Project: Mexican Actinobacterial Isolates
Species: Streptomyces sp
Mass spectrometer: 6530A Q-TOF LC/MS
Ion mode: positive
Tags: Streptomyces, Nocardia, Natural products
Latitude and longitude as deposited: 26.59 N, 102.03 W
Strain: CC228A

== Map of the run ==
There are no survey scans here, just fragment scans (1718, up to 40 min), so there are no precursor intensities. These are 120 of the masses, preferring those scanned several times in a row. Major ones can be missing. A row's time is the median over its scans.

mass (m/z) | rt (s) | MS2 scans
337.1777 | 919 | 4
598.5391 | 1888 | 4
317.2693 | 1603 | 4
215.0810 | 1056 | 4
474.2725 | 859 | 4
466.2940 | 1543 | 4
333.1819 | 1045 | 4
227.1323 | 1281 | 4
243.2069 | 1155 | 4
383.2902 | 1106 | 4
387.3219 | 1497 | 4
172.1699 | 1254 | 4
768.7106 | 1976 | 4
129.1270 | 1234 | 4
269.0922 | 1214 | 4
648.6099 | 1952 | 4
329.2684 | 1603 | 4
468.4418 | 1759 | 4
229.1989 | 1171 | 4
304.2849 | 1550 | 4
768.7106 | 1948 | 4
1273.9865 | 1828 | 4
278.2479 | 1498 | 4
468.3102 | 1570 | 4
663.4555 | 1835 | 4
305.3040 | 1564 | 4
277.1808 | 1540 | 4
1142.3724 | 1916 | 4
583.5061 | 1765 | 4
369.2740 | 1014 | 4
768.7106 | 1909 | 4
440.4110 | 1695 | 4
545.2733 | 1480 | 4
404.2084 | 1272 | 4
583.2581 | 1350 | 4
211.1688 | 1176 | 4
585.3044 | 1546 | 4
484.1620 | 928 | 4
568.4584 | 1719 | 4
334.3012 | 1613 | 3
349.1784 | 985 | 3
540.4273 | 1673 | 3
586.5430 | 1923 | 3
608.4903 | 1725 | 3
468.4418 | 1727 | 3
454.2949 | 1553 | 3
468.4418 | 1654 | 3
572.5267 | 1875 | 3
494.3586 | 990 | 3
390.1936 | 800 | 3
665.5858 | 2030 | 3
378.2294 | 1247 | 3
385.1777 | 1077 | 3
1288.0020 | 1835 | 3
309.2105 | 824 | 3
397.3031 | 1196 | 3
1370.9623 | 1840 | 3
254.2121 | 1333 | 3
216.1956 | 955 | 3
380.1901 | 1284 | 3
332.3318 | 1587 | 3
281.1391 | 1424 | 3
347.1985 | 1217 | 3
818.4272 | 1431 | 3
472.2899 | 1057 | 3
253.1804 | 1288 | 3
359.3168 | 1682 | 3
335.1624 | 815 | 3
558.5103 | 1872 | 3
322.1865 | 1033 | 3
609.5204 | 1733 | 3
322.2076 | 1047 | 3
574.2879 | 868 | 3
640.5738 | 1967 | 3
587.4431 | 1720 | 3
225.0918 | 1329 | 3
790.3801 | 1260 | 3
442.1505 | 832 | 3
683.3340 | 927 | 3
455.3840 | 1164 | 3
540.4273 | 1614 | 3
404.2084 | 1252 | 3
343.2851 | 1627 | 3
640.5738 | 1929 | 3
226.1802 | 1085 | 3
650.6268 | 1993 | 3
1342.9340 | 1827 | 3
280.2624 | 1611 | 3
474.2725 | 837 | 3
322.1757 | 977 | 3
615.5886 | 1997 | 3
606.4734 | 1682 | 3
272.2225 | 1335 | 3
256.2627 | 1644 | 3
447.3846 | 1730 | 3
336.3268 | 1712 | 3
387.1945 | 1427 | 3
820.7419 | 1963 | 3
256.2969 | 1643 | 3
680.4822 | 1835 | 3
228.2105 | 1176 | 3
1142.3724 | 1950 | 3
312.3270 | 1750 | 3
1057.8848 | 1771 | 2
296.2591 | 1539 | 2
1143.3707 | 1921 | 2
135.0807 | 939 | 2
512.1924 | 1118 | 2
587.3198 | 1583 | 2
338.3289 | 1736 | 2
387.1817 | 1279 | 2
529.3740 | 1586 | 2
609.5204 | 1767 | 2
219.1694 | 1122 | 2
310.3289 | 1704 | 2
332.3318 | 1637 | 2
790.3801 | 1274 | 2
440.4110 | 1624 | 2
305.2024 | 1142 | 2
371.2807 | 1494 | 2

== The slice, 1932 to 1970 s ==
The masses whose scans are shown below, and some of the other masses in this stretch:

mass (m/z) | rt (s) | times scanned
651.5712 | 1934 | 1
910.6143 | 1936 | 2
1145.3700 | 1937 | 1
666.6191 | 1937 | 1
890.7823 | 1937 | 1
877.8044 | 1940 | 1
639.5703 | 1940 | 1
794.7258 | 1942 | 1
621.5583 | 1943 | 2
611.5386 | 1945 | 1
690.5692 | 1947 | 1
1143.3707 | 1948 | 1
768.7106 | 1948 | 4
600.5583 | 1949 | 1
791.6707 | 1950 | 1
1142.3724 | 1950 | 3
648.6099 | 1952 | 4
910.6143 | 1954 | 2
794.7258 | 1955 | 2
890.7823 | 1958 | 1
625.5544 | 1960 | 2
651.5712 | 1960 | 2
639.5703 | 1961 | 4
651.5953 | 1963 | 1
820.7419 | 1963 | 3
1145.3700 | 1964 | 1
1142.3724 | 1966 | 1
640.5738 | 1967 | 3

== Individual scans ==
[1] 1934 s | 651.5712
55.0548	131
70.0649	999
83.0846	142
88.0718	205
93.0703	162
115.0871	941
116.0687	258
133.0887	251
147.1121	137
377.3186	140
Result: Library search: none. No confident formula. By mass alone: 115.0871 C5H11N2O+, 83.0846 C6H11+, 70.0649 C4H8N+, 55.0548 C4H7+. Possible markers: 70.0649 (proline immonium).

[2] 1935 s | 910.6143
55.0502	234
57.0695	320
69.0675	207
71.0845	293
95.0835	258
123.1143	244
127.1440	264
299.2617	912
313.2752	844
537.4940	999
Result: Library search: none. No confident formula. By mass alone: 71.0845 C5H11+, 57.0695 C4H9+.

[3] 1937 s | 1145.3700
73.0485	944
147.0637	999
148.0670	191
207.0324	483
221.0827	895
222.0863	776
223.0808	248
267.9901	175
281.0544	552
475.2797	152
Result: Likely siloxane background ion. Estimated probability 0.95.

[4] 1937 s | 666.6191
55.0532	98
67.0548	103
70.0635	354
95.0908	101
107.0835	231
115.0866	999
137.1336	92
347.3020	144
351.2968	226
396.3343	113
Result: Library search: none. No confident formula. By mass alone: 137.1336 C10H17+, 115.0866 C5H11N2O+, 70.0635 C4H8N+, 67.0548 C5H7+, 55.0532 C4H7+. Possible markers: 70.0635 (proline immonium).

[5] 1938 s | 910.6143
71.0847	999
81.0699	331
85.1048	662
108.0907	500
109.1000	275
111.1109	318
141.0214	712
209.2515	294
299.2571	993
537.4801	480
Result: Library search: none. No confident formula. By mass alone: 71.0847 C5H11+.

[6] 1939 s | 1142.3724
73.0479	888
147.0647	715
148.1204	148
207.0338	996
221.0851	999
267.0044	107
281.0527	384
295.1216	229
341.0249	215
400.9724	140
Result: Likely siloxane background ion. Estimated probability 0.95.

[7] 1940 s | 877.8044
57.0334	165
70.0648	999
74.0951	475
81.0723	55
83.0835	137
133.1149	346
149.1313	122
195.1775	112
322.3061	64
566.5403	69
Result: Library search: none. No confident formula. By mass alone: 74.0951 C4H12N+, 70.0648 C4H8N+, 57.0334 C3H5O+. Possible markers: 70.0648 (proline immonium).

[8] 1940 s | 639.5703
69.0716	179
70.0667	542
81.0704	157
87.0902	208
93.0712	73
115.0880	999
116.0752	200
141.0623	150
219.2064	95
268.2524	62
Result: Ion formula probably C38H75N2O5+. Estimated probability 0.65. Class: Carboxylic acids and derivatives.
Structure candidates for C38H74N2O5 [M+H]+, most likely first: 5-amino-2-(9-decanoyloxytricosanoylamino)pentanoic acid, CCCCCCCCCCCCCCC(CCCCCCCC(=O)NC(CCCN)C(=O)O)OC(=O)CCCCCCCCC: 0.13 | 5-amino-2-(9-undecanoyloxydocosanoylamino)pentanoic acid, CCCCCCCCCCCCCC(CCCCCCCC(=O)NC(CCCN)C(=O)O)OC(=O)CCCCCCCCCC: 0.09 | 5-amino-2-(9-dodecanoyloxyhenicosanoylamino)pentanoic acid, CCCCCCCCCCCCC(CCCCCCCC(=O)NC(CCCN)C(=O)O)OC(=O)CCCCCCCCCCC: 0.09 | 5-amino-2-(9-tridecanoyloxyicosanoylamino)pentanoic acid, CCCCCCCCCCCCC(=O)OC(CCCCCCCCCCC)CCCCCCCC(=O)NC(CCCN)C(=O)O: 0.05 | CCCCCCCCCCCCCC(=O)OC(CCCCCCCCCC)CCCCCCCC(=O)NC(CCCN)C(=O)O: 0.05 | none of these: 0.59
Peak formulas, by exact mass: 69.0716 C5H9+ | 70.0667 C4H8N+ | 81.0704 C6H9+ | 87.0902 C4H11N2+ | 93.0712 C7H9+ | 115.0880 C5H11N2O+ | 219.2064 C11H27N2O2+

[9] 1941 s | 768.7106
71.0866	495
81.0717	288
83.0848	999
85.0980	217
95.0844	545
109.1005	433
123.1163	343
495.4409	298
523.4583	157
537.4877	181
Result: [M+NH4]+ of TG 44:0, C47H90O6 (rule-based lipid annotation). Sum composition; the individual chains are not resolved.
Peak formulas, by exact mass: 71.0866 C5H11+ | 81.0717 C6H9+ | 83.0848 C6H11+ | 95.0844 C7H11+ | 109.1005 C8H13+ | 123.1163 C9H15+ | 495.4409 C31H59O4+ | 537.4877 C34H65O4+

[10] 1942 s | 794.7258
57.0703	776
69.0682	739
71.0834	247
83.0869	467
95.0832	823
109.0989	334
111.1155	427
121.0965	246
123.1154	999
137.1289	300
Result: Ion formula probably C49H96NO6+.
Peak formulas, by exact mass: 57.0703 C4H9+ | 69.0682 C5H9+ | 83.0869 C6H11+ | 111.1155 C8H15+ | 123.1154 C9H15+

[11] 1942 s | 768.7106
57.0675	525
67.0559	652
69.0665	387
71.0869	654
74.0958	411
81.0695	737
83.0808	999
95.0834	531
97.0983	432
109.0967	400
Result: Ion formula probably C47H94NO6+. Much of the strong signal is not assigned to this ion.

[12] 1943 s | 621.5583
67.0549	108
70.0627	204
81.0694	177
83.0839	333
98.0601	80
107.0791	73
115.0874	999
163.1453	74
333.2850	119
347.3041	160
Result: Ion formula probably C38H73N2O4+. Another ion of the same compound would help confirm this. Estimated probability 0.73.
Peak formulas, by exact mass: 67.0549 C5H7+ | 81.0694 C6H9+ | 83.0839 C6H11+ | 98.0601 C5H8NO+ | 115.0874 C5H11N2O+ | 163.1453 C7H19N2O2+ | 347.3041 C22H39N2O+

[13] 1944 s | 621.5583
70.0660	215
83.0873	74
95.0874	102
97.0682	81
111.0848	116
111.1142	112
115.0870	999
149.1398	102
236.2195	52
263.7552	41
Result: Ion formula probably C38H73N2O4+. Another ion of the same compound would help confirm this. Estimated probability 0.82.
Peak formulas, by exact mass: 70.0660 C4H8N+ | 83.0873 C6H11+ | 95.0874 C7H11+ | 115.0870 C5H11N2O+

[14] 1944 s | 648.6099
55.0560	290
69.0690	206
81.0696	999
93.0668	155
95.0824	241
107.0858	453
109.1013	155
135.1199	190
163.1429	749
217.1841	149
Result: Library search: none. No confident formula. By mass alone: 163.1429 C7H19N2O2+, 69.0690 C5H9+, 55.0560 C4H7+.

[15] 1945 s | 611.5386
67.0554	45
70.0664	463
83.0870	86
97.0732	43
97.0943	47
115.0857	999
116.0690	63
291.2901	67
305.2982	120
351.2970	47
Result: Ion C36H71N2O5+, likely [M+H]+ of C36H70N2O5; structure open. Estimated probability 0.94. Class: Carboxylic acids and derivatives.
Structure candidates for C36H70N2O5 [M+H]+, most likely first: CCCCCCCCCCCCCC(CC(=O)NC(CCCN)C(=O)O)OC(=O)CCCCCCCCCCCC(C)C (in silico): 0.08 | CC(C)CCCCCCCCCCCC(=O)OC(CCCCCCCCCCC(C)C)CC(=O)NC(CCCN)C(=O)O (in silico): 0.03 | none of these: 0.89
Peak formulas, by exact mass: 67.0554 C5H7+ | 70.0664 C4H8N+ | 83.0870 C6H11+ | 115.0857 C5H11N2O+ | 116.0690 C5H10NO2+ | 305.2982 C20H37N2+ | 351.2970 C21H39N2O2+

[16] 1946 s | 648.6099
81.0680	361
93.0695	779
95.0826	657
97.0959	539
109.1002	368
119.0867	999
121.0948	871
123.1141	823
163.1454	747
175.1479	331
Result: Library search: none. No confident formula.

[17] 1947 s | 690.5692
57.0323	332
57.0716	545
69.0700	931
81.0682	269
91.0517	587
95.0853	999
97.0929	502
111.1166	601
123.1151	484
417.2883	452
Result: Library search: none. No confident formula. By mass alone: 111.1166 C8H15+, 69.0700 C5H9+, 57.0716 C4H9+, 57.0323 C3H5O+.

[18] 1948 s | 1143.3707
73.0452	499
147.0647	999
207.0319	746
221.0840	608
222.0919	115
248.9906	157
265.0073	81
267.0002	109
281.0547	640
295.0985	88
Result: Likely siloxane background ion. Estimated probability 0.95.

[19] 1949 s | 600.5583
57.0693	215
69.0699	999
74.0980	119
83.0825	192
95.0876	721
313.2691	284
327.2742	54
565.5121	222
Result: Ion formula probably C36H74NO5+.

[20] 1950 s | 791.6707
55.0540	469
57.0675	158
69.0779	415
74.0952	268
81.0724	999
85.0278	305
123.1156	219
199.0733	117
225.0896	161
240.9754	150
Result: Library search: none. No confident formula. By mass alone: 74.0952 C4H12N+, 55.0540 C4H7+.

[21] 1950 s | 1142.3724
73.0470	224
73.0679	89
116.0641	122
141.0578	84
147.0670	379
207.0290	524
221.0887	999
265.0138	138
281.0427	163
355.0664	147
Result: Likely siloxane background ion. Estimated probability 0.95.

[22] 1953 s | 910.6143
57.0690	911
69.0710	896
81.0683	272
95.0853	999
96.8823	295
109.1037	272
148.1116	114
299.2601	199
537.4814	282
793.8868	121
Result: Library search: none. No confident formula. By mass alone: 69.0710 C5H9+, 57.0690 C4H9+.

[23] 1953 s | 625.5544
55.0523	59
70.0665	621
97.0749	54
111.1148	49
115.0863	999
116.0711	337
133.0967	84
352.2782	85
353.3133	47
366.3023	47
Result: Ion C37H73N2O5+, likely [M+H]+ of C37H72N2O5; structure open. Estimated probability 0.95. Class: Carboxylic acids and derivatives.
Structure candidates for C37H72N2O5 [M+H]+, most likely first: Ornithine-containing lipid, CC(C)CCCCCCCCCCCC(=O)OC(CCCCCCCCCCCC(C)C)CC(=O)NC(CCCN)C(=O)O: 0.13 | none of these: 0.87
Peak formulas, by exact mass: 70.0665 C4H8N+ | 97.0749 C5H9N2+ | 115.0863 C5H11N2O+ | 116.0711 C5H10NO2+ | 133.0967 C5H13N2O2+ | 353.3133 C21H41N2O2+ | 366.3023 C22H40NO3+

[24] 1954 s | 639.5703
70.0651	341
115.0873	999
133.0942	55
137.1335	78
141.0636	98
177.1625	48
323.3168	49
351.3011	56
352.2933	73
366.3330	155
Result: Ion C38H75N2O5+, likely [M+H]+ of C38H74N2O5; structure open. Estimated probability 0.94. Class: Carboxylic acids and derivatives.
Structure candidates for C38H74N2O5 [M+H]+, most likely first: CCCCCCCCCCCCCCCCC(=O)OC(CCCCCCCC)CCCCCCC(=O)NC(CCCN)C(=O)O: 0.13 | 5-amino-2-(9-undecanoyloxydocosanoylamino)pentanoic acid, CCCCCCCCCCCCCC(CCCCCCCC(=O)NC(CCCN)C(=O)O)OC(=O)CCCCCCCCCC: 0.05 | 5-amino-2-(9-decanoyloxytricosanoylamino)pentanoic acid, CCCCCCCCCCCCCCC(CCCCCCCC(=O)NC(CCCN)C(=O)O)OC(=O)CCCCCCCCC: 0.04 | none of these: 0.78
Peak formulas, by exact mass: 70.0651 C4H8N+ | 115.0873 C5H11N2O+ | 137.1335 C10H17+ | 177.1625 C13H21+ | 366.3330 C23H44NO2+

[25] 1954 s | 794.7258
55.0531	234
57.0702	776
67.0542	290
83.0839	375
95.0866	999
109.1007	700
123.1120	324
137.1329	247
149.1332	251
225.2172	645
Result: Ion formula probably C49H96NO6+. Estimated probability 0.53.
Peak formulas, by exact mass: 55.0531 C4H7+ | 57.0702 C4H9+ | 67.0542 C5H7+ | 83.0839 C6H11+ | 95.0866 C7H11+ | 109.1007 C8H13+ | 137.1329 C10H17+ | 149.1332 C11H17+

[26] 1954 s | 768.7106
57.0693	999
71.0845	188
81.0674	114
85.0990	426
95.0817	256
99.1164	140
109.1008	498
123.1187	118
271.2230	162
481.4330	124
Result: Ion formula probably C47H94NO6+.
Peak formulas, by exact mass: 57.0693 C4H9+ | 71.0845 C5H11+ | 99.1164 C7H15+ | 109.1008 C8H13+ | 123.1187 C9H15+

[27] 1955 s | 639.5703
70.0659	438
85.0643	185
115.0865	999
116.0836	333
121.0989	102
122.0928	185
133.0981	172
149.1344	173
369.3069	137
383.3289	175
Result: Ion formula probably C38H75N2O5+. Estimated probability 0.63. Class: Carboxylic acids and derivatives.
Structure candidates for C38H74N2O5 [M+H]+, most likely first: CCCCCCCCCCCCCCCC(=O)OC(CCCCCCCCCCCCCC)CC(=O)NC(CCCN)C(=O)O: 0.14 | 5-amino-2-(9-decanoyloxytricosanoylamino)pentanoic acid, CCCCCCCCCCCCCCC(CCCCCCCC(=O)NC(CCCN)C(=O)O)OC(=O)CCCCCCCCC: 0.07 | 5-amino-2-(9-undecanoyloxydocosanoylamino)pentanoic acid, CCCCCCCCCCCCCC(CCCCCCCC(=O)NC(CCCN)C(=O)O)OC(=O)CCCCCCCCCC: 0.05 | 5-amino-2-(9-tridecanoyloxyicosanoylamino)pentanoic acid, CCCCCCCCCCCCC(=O)OC(CCCCCCCCCCC)CCCCCCCC(=O)NC(CCCN)C(=O)O: 0.04 | 5-amino-2-(9-dodecanoyloxyhenicosanoylamino)pentanoic acid, CCCCCCCCCCCCC(CCCCCCCC(=O)NC(CCCN)C(=O)O)OC(=O)CCCCCCCCCCC: 0.04 | none of these: 0.66
Peak formulas, by exact mass: 70.0659 C4H8N+ | 85.0643 C5H9O+ | 115.0865 C5H11N2O+ | 121.0989 C4H13N2O2+ | 133.0981 C5H13N2O2+ | 149.1344 C11H17+ | 383.3289 C22H43N2O3+

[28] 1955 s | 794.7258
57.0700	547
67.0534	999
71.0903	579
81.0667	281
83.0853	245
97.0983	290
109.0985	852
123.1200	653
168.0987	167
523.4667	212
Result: Ion formula probably C49H96NO6+.

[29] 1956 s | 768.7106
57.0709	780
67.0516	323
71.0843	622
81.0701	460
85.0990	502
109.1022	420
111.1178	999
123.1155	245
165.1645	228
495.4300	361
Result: Ion formula probably C47H94NO6+. Estimated probability 0.75.
Peak formulas, by exact mass: 57.0709 C4H9+ | 71.0843 C5H11+ | 81.0701 C6H9+ | 109.1022 C8H13+ | 111.1178 C8H15+ | 123.1155 C9H15+ | 165.1645 C12H21+

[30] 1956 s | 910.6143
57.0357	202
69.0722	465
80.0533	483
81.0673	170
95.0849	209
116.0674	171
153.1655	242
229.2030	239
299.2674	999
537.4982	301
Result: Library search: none. No confident formula. By mass alone: 153.1655 C11H21+.

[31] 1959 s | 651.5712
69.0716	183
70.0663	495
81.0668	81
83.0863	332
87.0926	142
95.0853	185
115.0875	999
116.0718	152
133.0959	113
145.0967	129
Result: Ion formula probably C39H75N2O5+. Estimated probability 0.58.
Structure candidates for C39H74N2O5 [M+H]+, most likely first: CCCCCCCCC=CCCCC(CCCCCCCC(=O)NC(CCCN)C(=O)O)OC(=O)CCCCCCCCCCC: 0.14 | CCCCCCCCCCC=CCCCCCCCCCCCC(=O)OC(CCC)CCCCCC(=O)NC(CCCN)C(=O)O: 0.11 | CCCCCCCCCC=CCCCCCCCCCC(=O)OC(CCCCCC)CCCCCC(=O)NC(CCCN)C(=O)O: 0.06 | CCCCCCCCCCC=CCCCC(CCCCCCCC(=O)NC(CCCN)C(=O)O)OC(=O)CCCCCCCCC: 0.05 | CCCCCCCCC=CCCCCCCCCCC(=O)OC(CCCCCC)CCCCCCC(=O)NC(CCCN)C(=O)O: 0.05 | none of these: 0.59
Peak formulas, by exact mass: 69.0716 C5H9+ | 70.0663 C4H8N+ | 83.0863 C6H11+ | 87.0926 C4H11N2+ | 95.0853 C7H11+ | 115.0875 C5H11N2O+ | 116.0718 C5H10NO2+ | 133.0959 C5H13N2O2+ | 145.0967 C6H13N2O2+

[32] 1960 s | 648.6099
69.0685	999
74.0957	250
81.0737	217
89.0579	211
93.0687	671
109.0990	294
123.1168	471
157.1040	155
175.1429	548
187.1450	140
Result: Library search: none. No confident formula. By mass alone: 74.0957 C4H12N+, 69.0685 C5H9+.

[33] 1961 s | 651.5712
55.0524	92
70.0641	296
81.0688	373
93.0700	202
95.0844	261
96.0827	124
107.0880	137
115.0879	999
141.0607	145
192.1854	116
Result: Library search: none. No confident formula. By mass alone: 115.0879 C5H11N2O+, 96.0827 C6H10N+, 70.0641 C4H8N+, 55.0524 C4H7+. Possible markers: 70.0641 (proline immonium).

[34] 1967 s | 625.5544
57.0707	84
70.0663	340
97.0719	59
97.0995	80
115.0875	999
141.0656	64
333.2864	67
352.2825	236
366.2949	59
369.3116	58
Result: Ion C37H73N2O5+, likely [M+H]+ of C37H72N2O5; structure open. Estimated probability 0.93. Class: Carboxylic acids and derivatives.
Structure candidates for C37H72N2O5 [M+H]+, most likely first: CCCCCCCCCCCCCCCC(=O)OC(CCCCCCCCCCCCC)CC(=O)NC(CCCN)C(=O)O: 0.16 | CCCCCCCCCCCCCCCC(=O)OC(CCCCCCCC)CCCCCCC(=O)NC(CCCN)C(=O)O: 0.12 | none of these: 0.72
Peak formulas, by exact mass: 57.0707 C4H9+ | 70.0663 C4H8N+ | 97.0995 C7H13+ | 115.0875 C5H11N2O+ | 141.0656 C6H9N2O2+ | 352.2825 C21H38NO3+ | 369.3116 C21H41N2O3+

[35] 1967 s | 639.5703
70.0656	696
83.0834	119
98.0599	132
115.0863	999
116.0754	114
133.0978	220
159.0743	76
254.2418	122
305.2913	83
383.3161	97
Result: Ion C38H75N2O5+, likely [M+H]+ of C38H74N2O5; structure open. Estimated probability 0.95.
Structure candidates for C38H74N2O5 [M+H]+, most likely first: CCCCCCCCCCCCCCCCC(=O)OC(CCCCCCCCCCCCC)CC(=O)NC(CCCN)C(=O)O (in silico): 0.08 | CCCCCCCCCCCCCCCCC(=O)OC(CCCCCCCC)CCCCCCC(=O)NC(CCCN)C(=O)O: 0.03 | CC(C)CCCCCCCCCCCCCC(=O)OC(CCCCCCCCCCC(C)C)CC(=O)NC(CCCN)C(=O)O (in silico): 0.03 | none of these: 0.86
Peak formulas, by exact mass: 70.0656 C4H8N+ | 98.0599 C5H8NO+ | 115.0863 C5H11N2O+ | 133.0978 C5H13N2O2+ | 383.3161 C23H43O4+

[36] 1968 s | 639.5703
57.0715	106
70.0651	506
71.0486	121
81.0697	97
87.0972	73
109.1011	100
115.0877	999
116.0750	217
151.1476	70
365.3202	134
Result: Ion C38H75N2O5+, likely [M+H]+ of C38H74N2O5; structure open. Estimated probability 0.92. Class: Carboxylic acids and derivatives.
Structure candidates for C38H74N2O5 [M+H]+, most likely first: CCCCCCCCCCCCCCCCC(=O)OC(CCCCCCCCCCCCC)CC(=O)NC(CCCN)C(=O)O (in silico): 0.08 | CCCCCCCCCCCCCCCCC(=O)OC(CCCCCCCC)CCCCCCC(=O)NC(CCCN)C(=O)O: 0.03 | CC(C)CCCCCCCCCCCCCC(=O)OC(CCCCCCCCCCC(C)C)CC(=O)NC(CCCN)C(=O)O (in silico): 0.03 | none of these: 0.86
Peak formulas, by exact mass: 57.0715 C4H9+ | 70.0651 C4H8N+ | 71.0486 C4H7O+ | 81.0697 C6H9+ | 109.1011 C8H13+ | 115.0877 C5H11N2O+ | 151.1476 C11H19+ | 365.3202 C22H41N2O2+

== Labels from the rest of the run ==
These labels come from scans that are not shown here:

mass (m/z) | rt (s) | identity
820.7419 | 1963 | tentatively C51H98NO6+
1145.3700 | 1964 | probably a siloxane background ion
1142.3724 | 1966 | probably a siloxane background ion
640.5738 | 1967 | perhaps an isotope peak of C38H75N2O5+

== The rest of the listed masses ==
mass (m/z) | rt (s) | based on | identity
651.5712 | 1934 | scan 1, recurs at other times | unlabelled (perhaps background, or a peak's tail)
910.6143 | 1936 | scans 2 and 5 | unlabelled
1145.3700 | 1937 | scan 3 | probably a siloxane background ion
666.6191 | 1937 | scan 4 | unlabelled
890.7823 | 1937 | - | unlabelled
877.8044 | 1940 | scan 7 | unlabelled
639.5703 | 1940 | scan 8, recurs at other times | tentatively C38H75N2O5+ (perhaps background, or a peak's tail)
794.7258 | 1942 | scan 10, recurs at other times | tentatively C49H96NO6+ (perhaps background, or a peak's tail)
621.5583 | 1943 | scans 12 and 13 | tentatively C38H73N2O4+
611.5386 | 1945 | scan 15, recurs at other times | probably C36H70N2O5 [M+H]+ (perhaps background, or a peak's tail)
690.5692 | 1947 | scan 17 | unlabelled
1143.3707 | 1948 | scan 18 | probably a siloxane background ion
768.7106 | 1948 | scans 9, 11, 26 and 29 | TG 44:0, C47H90O6 [M+NH4]+
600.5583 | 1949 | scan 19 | tentatively C36H74NO5+
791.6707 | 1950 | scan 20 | unlabelled
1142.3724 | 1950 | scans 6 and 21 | probably a siloxane background ion
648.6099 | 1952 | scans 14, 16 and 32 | unlabelled
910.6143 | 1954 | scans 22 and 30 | unlabelled
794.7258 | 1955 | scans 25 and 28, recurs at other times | tentatively C49H96NO6+ (perhaps background, or a peak's tail)
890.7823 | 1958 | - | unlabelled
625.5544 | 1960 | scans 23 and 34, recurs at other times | probably C37H72N2O5 [M+H]+ (perhaps background, or a peak's tail)
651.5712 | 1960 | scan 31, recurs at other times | tentatively C39H75N2O5+ (perhaps background, or a peak's tail)
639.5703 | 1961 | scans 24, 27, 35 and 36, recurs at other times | probably C38H74N2O5 [M+H]+ (perhaps background, or a peak's tail)
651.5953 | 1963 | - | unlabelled